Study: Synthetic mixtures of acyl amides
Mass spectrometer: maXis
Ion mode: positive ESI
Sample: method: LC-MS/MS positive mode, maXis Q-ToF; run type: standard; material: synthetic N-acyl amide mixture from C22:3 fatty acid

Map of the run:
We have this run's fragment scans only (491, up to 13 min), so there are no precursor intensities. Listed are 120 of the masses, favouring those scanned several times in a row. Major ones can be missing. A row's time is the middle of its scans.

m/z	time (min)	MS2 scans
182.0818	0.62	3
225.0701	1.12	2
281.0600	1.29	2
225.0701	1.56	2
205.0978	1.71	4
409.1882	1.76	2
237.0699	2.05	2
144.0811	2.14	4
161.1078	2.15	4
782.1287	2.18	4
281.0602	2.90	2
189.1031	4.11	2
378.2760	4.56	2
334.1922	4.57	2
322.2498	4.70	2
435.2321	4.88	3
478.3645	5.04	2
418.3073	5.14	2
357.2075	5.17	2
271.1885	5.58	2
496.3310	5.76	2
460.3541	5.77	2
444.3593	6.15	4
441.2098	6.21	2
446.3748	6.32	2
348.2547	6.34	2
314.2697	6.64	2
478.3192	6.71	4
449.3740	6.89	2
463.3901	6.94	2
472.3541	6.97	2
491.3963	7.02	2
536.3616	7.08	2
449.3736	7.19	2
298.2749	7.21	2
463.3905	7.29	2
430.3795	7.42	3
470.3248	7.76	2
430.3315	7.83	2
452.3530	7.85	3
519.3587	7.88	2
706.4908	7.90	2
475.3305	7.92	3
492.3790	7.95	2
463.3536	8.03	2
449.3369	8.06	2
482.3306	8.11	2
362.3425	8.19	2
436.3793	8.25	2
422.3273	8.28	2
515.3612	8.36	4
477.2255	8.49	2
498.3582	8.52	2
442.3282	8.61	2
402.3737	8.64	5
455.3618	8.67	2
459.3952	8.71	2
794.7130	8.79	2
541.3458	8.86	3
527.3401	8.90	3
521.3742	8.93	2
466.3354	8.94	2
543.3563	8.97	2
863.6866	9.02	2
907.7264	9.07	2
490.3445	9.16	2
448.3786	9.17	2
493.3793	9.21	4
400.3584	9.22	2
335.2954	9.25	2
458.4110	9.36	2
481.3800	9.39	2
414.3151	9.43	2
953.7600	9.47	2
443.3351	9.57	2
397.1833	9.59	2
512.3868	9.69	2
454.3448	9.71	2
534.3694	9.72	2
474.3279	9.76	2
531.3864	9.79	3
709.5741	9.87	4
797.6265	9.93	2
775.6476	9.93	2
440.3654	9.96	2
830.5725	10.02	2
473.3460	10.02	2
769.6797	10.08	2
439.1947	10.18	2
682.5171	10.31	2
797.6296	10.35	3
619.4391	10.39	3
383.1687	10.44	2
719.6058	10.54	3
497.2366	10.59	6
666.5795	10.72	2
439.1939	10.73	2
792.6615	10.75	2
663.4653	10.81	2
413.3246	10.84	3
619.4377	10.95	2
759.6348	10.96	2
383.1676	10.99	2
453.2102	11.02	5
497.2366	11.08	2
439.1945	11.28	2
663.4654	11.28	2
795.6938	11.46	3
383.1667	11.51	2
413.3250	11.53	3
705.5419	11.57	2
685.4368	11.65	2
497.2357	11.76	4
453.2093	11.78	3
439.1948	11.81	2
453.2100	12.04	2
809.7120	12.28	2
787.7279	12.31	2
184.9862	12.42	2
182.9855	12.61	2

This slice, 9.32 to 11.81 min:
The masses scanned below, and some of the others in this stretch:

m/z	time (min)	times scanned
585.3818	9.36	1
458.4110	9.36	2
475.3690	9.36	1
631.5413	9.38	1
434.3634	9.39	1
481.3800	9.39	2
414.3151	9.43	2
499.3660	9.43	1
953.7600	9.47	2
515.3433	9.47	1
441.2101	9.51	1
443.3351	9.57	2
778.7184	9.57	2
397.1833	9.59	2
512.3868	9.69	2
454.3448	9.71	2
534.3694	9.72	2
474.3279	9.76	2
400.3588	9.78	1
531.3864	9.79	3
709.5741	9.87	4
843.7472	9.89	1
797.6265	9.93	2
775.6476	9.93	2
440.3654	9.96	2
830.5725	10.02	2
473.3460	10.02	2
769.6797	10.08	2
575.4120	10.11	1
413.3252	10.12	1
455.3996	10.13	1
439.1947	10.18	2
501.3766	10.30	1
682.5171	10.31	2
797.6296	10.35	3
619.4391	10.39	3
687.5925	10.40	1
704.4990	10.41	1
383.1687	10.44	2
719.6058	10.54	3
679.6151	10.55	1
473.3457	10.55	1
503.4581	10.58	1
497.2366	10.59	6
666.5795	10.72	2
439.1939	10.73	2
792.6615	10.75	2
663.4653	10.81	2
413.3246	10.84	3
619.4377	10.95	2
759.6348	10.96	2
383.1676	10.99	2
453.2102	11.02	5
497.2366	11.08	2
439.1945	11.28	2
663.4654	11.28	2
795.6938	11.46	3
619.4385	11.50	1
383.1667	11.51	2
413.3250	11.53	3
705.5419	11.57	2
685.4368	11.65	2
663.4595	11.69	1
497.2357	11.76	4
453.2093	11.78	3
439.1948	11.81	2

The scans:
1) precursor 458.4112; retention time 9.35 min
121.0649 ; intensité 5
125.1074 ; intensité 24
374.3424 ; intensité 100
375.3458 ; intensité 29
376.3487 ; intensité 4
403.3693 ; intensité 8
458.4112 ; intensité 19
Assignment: Ion C29H52N3O+, likely [M+H]+ of C29H51N3O; structure open.
Fragment ions:
  m/z 458.4112 C29H52N3O+ (precursor)
  m/z 403.3693 C26H47N2O+ (C3H5N lost)
  m/z 374.3424 C25H44NO+ (C4H8N2 lost)
  m/z 125.1074 C7H13N2+
  m/z 121.0649 C8H9O+

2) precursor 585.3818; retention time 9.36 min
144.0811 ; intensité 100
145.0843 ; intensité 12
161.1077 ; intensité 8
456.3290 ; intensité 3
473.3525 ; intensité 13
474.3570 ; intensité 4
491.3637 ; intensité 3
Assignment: By mass alone: 161.1077 C10H13N2+. No formula scored well. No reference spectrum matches.

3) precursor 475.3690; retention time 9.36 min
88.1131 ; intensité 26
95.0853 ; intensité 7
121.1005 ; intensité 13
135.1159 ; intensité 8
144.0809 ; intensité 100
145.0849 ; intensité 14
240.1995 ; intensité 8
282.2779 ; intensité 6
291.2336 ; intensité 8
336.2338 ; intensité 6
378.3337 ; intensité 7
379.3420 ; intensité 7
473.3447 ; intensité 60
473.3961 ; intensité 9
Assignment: Ion C32H47N2O+, likely [M+H]+ of C32H46N2O; structure open. Class: Indoles and derivatives.
Fragment ions:
  m/z 336.2338 C23H30NO+
  m/z 121.1005 C9H13+
  m/z 95.0853 C7H11+
  m/z 88.1131 C5H14N+

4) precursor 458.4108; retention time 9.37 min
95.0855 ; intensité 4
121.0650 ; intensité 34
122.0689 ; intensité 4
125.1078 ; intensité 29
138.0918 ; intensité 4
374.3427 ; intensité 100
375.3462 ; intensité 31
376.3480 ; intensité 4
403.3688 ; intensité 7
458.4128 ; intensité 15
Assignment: Ion C29H52N3O+, likely [M+H]+ of C29H51N3O; structure open.
Fragment ions:
  m/z 458.4128 C29H52N3O+ (precursor)
  m/z 403.3688 C26H47N2O+ (C3H5N lost)
  m/z 374.3427 C25H44NO+ (C4H8N2 lost)
  m/z 138.0918 C8H12NO+
  m/z 125.1078 C7H13N2+
  m/z 121.0650 C8H9O+

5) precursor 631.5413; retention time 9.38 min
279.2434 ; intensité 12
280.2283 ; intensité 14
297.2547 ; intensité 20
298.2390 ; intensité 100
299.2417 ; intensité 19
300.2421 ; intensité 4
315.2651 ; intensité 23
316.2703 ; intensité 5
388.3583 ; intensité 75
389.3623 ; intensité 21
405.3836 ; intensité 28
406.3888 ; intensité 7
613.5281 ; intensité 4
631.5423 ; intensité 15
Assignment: Ranked ion formulas (unconfirmed): C39H71N2O4+, score 0.81. Top candidate: [M+H]+ of C39H70N2O4. If C39H71N2O4+: fragments: 613.5281 C39H69N2O3+, 405.3836 C26H49N2O+, 388.3583 C26H46NO+, 315.2651 C17H35N2O3+, 298.2390 C17H32NO3+, 297.2547 C17H33N2O2+, 280.2283 C17H30NO2+, 279.2434 C17H31N2O+. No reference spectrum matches.

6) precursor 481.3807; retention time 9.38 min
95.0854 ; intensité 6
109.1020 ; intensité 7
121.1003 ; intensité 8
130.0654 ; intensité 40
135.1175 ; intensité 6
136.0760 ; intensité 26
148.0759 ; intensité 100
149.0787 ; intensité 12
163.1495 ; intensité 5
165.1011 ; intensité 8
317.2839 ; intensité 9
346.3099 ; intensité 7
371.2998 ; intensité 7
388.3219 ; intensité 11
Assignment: By mass alone: 136.0760 C8H10NO+, 135.1175 C10H15+, 130.0654 C9H8N+, 109.1020 C8H13+, 95.0854 C7H11+. No formula scored well. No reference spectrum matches.

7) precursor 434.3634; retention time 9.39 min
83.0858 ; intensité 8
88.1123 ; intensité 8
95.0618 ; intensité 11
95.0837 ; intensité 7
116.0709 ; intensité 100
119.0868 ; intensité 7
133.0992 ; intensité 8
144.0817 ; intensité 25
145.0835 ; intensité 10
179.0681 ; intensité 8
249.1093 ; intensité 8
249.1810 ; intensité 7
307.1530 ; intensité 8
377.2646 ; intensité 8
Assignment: Ion C27H48NO3+, likely [M+H]+ of C27H47NO3; structure open.
Fragment ions:
  m/z 116.0709 C5H10NO2+
  m/z 88.1123 C5H14N+
  m/z 83.0858 C6H11+

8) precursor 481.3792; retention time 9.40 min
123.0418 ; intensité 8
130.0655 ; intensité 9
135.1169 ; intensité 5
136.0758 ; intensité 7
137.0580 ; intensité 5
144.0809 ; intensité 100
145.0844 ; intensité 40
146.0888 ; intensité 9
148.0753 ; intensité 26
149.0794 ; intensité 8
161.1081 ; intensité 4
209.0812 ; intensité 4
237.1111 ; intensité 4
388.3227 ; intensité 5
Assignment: By mass alone: 135.1169 C10H15+, 130.0655 C9H8N+. No formula scored well. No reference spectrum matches.

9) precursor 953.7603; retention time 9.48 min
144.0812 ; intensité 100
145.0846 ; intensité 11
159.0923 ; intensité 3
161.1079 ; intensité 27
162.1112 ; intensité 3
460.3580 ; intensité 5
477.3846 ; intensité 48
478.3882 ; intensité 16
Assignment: Ion formula C64H97N4O2+; adduct and structure open. Class: Indoles and derivatives.
Fragment ions:
  m/z 477.3846 C32H49N2O+
  m/z 460.3580 C32H46NO+
  m/z 161.1079 C10H13N2+

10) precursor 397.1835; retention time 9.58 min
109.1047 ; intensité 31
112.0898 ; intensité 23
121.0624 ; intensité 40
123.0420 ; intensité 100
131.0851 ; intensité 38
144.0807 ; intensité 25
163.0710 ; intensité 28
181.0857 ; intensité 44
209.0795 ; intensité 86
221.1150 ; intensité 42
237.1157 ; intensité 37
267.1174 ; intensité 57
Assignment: Ion formula probably C18H30NaO8+. This spectrum alone may not be enough to confirm it.
Fragment ions:
  m/z 221.1150 C11H18NaO3+
  m/z 209.0795 C9H14NaO4+
  m/z 181.0857 C10H13O3+
  m/z 131.0851 C10H11+
  m/z 123.0420 C5H8NaO2+
  m/z 121.0624 C6H10NaO+

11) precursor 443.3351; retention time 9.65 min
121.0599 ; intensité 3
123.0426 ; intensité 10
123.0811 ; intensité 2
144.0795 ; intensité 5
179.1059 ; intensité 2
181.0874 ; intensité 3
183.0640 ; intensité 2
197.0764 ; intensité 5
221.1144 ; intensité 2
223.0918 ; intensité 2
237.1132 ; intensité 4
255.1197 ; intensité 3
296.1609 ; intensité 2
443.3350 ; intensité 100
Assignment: By mass alone: 123.0811 C8H11O+. No formula scored well. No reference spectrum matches.

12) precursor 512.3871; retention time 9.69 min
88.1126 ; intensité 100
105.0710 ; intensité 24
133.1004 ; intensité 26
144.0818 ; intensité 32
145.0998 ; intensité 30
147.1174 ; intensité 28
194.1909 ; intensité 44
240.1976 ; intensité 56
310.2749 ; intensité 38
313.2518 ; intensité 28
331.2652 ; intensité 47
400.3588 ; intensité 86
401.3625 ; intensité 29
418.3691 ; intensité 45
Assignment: By mass alone: 147.1174 C11H15+, 88.1126 C5H14N+. No formula scored well. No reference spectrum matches.

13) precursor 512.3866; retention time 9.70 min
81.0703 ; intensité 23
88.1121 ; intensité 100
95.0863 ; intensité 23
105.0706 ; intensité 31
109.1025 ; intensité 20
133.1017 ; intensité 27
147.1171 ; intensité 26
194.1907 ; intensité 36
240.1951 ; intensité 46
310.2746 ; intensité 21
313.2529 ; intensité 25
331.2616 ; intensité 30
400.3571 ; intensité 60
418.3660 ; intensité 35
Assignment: By mass alone: 147.1171 C11H15+, 133.1017 C10H13+, 105.0706 C8H9+, 95.0863 C7H11+, 88.1121 C5H14N+, 81.0703 C6H9+. No formula scored well. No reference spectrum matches.

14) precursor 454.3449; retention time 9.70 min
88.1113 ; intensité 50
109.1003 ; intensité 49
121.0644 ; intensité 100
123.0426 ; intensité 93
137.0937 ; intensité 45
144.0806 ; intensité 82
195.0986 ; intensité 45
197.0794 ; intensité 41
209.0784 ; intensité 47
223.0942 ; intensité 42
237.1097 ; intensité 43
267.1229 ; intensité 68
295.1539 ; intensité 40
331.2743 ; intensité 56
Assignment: No formula scored well. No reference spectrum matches.

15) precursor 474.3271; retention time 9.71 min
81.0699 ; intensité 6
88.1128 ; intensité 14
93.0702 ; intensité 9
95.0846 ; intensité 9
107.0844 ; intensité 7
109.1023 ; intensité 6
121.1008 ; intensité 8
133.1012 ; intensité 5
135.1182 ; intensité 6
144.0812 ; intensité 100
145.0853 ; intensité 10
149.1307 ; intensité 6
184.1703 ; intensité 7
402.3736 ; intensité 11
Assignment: By mass alone: 133.1012 C10H13+, 121.1008 C9H13+, 93.0702 C7H9+, 88.1128 C5H14N+, 81.0699 C6H9+. No formula scored well. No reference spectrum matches.

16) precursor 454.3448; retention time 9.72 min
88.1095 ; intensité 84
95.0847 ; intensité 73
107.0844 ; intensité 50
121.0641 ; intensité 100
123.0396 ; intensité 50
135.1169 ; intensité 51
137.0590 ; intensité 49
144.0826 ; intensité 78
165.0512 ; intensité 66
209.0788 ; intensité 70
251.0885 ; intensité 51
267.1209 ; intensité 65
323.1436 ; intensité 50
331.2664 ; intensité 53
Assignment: By mass alone: 135.1169 C10H15+. No formula scored well. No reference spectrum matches.

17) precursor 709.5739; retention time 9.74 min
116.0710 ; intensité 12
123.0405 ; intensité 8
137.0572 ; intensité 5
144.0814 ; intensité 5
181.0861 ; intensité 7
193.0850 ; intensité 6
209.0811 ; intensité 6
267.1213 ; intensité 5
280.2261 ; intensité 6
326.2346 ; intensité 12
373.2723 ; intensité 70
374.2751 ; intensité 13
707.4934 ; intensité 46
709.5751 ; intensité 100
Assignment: By mass alone: 116.0710 C5H10NO2+. No formula scored well. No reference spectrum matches.

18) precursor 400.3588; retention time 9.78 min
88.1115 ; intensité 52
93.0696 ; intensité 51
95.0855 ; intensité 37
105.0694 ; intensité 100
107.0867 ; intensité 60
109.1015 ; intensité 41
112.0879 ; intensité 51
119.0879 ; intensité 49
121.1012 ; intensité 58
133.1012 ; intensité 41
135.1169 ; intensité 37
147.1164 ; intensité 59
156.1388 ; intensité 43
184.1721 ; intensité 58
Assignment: Likely amylamine-C22:5, CCC=CCC=CCC=CCC=CCC=CCCCCCC(=O)NCCCCC or a close isomer (C27H45NO, [M+H]+).
Fragment ions:
  m/z 156.1388 C9H18NO+
  m/z 147.1164 C11H15+
  m/z 135.1169 C10H15+
  m/z 133.1012 C10H13+
  m/z 121.1012 C9H13+
  m/z 109.1015 C8H13+
  m/z 107.0867 C8H11+
  m/z 105.0694 C8H9+
  m/z 95.0855 C7H11+
  m/z 93.0696 C7H9+
  m/z 88.1115 C5H14N+
Candidates for C27H45NO [M+H]+, with the chance of each:
  amylamine-C22:5, CCC=CCC=CCC=CCC=CCC=CCCCCCC(=O)NCCCCC: 47%
  other: 53%

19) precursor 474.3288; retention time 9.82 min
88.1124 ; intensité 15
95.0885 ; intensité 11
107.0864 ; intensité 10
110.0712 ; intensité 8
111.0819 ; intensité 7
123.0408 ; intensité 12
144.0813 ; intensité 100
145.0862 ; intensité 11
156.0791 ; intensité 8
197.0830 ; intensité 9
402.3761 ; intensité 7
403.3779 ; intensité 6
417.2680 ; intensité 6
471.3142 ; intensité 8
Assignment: By mass alone: 110.0712 C5H8N3+, 107.0864 C8H11+, 88.1124 C5H14N+. No formula scored well. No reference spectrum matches.

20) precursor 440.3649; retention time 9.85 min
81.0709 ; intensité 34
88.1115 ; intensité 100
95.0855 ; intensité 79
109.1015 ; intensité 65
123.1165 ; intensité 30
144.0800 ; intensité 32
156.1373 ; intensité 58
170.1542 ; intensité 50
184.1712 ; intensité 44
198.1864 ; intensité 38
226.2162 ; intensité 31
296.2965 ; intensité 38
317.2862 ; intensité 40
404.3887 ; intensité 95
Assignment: Mass differences fit HCl to 404.3887. By mass alone: 123.1165 C9H15+, 109.1015 C8H13+, 95.0855 C7H11+, 88.1115 C5H14N+, 81.0709 C6H9+. No formula scored well. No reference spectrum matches.

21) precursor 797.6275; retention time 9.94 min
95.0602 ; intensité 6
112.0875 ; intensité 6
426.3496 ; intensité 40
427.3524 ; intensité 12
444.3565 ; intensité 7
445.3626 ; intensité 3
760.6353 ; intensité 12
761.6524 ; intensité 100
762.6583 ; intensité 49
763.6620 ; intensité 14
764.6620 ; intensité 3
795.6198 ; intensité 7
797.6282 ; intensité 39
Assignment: Mass differences fit HCl to 761.6524. By mass alone: 95.0602 C5H7N2+. No formula scored well. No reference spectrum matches.

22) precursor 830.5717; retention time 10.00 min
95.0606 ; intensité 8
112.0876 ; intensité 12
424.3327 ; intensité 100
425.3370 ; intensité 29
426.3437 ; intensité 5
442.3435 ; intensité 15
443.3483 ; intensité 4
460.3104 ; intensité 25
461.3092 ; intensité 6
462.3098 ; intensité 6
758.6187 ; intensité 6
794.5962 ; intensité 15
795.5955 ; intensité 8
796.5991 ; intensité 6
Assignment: Mass differences fit HCl to 794.5962. By mass alone: 95.0606 C5H7N2+. No formula scored well. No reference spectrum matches.

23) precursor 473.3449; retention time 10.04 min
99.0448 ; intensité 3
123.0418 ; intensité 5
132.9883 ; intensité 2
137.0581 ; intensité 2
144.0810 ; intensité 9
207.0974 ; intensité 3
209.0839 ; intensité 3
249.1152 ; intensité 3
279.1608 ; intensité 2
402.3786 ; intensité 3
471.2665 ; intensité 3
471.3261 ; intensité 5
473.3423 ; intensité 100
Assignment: By mass alone: 99.0448 C5H7O2+. No formula scored well. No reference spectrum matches.

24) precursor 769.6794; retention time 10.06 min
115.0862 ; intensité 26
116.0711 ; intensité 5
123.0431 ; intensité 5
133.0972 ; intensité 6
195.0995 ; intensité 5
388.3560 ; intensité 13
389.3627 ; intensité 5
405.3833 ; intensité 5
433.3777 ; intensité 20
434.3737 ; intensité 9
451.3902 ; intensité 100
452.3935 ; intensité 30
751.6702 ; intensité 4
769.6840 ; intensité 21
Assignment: By mass alone: 133.0972 C5H13N2O2+, 116.0711 C5H10NO2+, 115.0862 C5H11N2O+. No formula scored well. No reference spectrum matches.

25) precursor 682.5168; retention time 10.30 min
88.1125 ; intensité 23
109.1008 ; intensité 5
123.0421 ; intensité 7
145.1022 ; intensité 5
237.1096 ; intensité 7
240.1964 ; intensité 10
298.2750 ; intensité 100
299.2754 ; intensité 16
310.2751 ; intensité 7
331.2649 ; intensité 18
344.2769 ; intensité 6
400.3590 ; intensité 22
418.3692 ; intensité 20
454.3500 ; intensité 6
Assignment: By mass alone: 145.1022 C11H13+, 109.1008 C8H13+, 88.1125 C5H14N+. No formula scored well. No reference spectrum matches.

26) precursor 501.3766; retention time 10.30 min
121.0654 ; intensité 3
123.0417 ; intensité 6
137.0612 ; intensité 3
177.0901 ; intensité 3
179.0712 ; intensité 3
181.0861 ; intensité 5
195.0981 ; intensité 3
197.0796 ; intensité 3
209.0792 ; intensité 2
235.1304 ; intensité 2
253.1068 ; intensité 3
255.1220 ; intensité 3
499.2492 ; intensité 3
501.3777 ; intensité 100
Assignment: By mass alone: 121.0654 C8H9O+. No formula scored well. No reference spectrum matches.

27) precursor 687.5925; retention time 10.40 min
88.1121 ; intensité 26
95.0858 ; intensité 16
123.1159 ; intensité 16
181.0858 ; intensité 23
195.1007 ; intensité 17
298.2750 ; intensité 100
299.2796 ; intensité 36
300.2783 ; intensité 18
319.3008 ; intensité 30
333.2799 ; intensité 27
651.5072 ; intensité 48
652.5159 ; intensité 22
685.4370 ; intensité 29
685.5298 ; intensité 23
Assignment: By mass alone: 95.0858 C7H11+, 88.1121 C5H14N+. No formula scored well. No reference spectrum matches.

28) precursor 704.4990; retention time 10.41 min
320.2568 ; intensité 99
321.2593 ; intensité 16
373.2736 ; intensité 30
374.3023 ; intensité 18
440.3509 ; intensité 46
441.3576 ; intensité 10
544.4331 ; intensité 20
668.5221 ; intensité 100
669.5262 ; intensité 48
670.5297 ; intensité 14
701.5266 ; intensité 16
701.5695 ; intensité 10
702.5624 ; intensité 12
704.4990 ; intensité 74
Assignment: Mass differences fit HCl to 668.5221. No formula scored well. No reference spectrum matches.

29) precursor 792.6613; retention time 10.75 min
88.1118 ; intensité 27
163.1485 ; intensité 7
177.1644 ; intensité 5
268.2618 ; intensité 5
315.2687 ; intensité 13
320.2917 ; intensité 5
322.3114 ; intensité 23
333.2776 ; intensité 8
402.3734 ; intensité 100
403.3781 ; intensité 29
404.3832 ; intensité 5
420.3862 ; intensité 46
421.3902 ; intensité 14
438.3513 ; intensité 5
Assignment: By mass alone: 163.1485 C12H19+, 88.1118 C5H14N+. No formula scored well. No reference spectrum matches.

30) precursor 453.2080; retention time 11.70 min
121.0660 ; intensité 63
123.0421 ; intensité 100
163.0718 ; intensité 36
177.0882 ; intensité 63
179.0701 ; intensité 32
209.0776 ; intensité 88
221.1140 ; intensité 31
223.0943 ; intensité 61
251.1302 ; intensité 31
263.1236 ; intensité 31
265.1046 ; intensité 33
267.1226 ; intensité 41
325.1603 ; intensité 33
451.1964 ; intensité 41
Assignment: Ion formula probably C21H34NaO9+. A better scan would help confirm this.

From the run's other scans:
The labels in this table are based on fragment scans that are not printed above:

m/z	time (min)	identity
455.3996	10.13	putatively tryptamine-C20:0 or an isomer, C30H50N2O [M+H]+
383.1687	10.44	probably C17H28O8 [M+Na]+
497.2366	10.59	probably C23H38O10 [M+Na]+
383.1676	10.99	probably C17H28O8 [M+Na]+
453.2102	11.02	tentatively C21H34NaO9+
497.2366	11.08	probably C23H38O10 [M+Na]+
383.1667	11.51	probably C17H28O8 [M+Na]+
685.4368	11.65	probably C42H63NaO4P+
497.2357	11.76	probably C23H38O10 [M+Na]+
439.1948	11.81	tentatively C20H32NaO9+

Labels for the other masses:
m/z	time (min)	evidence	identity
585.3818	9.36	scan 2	not assigned
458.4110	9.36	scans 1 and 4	probably C29H51N3O [M+H]+
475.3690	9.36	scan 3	probably C32H46N2O [M+H]+
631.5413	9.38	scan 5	not assigned
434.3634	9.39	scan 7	probably C27H47NO3 [M+H]+
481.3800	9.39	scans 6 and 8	not assigned
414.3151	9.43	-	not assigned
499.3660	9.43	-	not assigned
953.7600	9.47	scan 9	C64H97N4O2+
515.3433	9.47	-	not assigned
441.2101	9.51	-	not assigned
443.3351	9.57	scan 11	not assigned
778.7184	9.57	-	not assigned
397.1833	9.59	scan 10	tentatively C18H30NaO8+
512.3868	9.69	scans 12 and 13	not assigned
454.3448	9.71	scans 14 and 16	not assigned
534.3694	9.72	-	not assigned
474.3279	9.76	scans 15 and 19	not assigned
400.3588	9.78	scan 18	likely amylamine-C22:5 or an isomer, C27H45NO [M+H]+
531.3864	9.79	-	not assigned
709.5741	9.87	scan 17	not assigned
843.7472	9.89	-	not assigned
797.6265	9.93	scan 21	not assigned
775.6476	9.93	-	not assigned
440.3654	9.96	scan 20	not assigned
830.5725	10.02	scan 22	not assigned
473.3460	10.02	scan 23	not assigned
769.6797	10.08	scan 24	not assigned
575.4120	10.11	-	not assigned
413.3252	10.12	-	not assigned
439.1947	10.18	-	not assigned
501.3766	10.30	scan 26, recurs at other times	not assigned (perhaps background, or a peak's tail)
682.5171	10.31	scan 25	not assigned
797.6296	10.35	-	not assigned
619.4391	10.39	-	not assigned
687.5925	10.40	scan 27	not assigned
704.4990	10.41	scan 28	not assigned
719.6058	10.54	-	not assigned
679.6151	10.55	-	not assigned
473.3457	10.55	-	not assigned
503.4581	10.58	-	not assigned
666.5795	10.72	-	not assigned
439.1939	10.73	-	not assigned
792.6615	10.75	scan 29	not assigned
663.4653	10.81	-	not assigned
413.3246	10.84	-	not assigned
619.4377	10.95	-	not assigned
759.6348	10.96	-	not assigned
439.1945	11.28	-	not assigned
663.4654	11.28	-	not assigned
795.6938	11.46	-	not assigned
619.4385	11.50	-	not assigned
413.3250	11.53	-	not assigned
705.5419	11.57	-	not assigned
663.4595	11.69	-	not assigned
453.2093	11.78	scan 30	tentatively C21H34NaO9+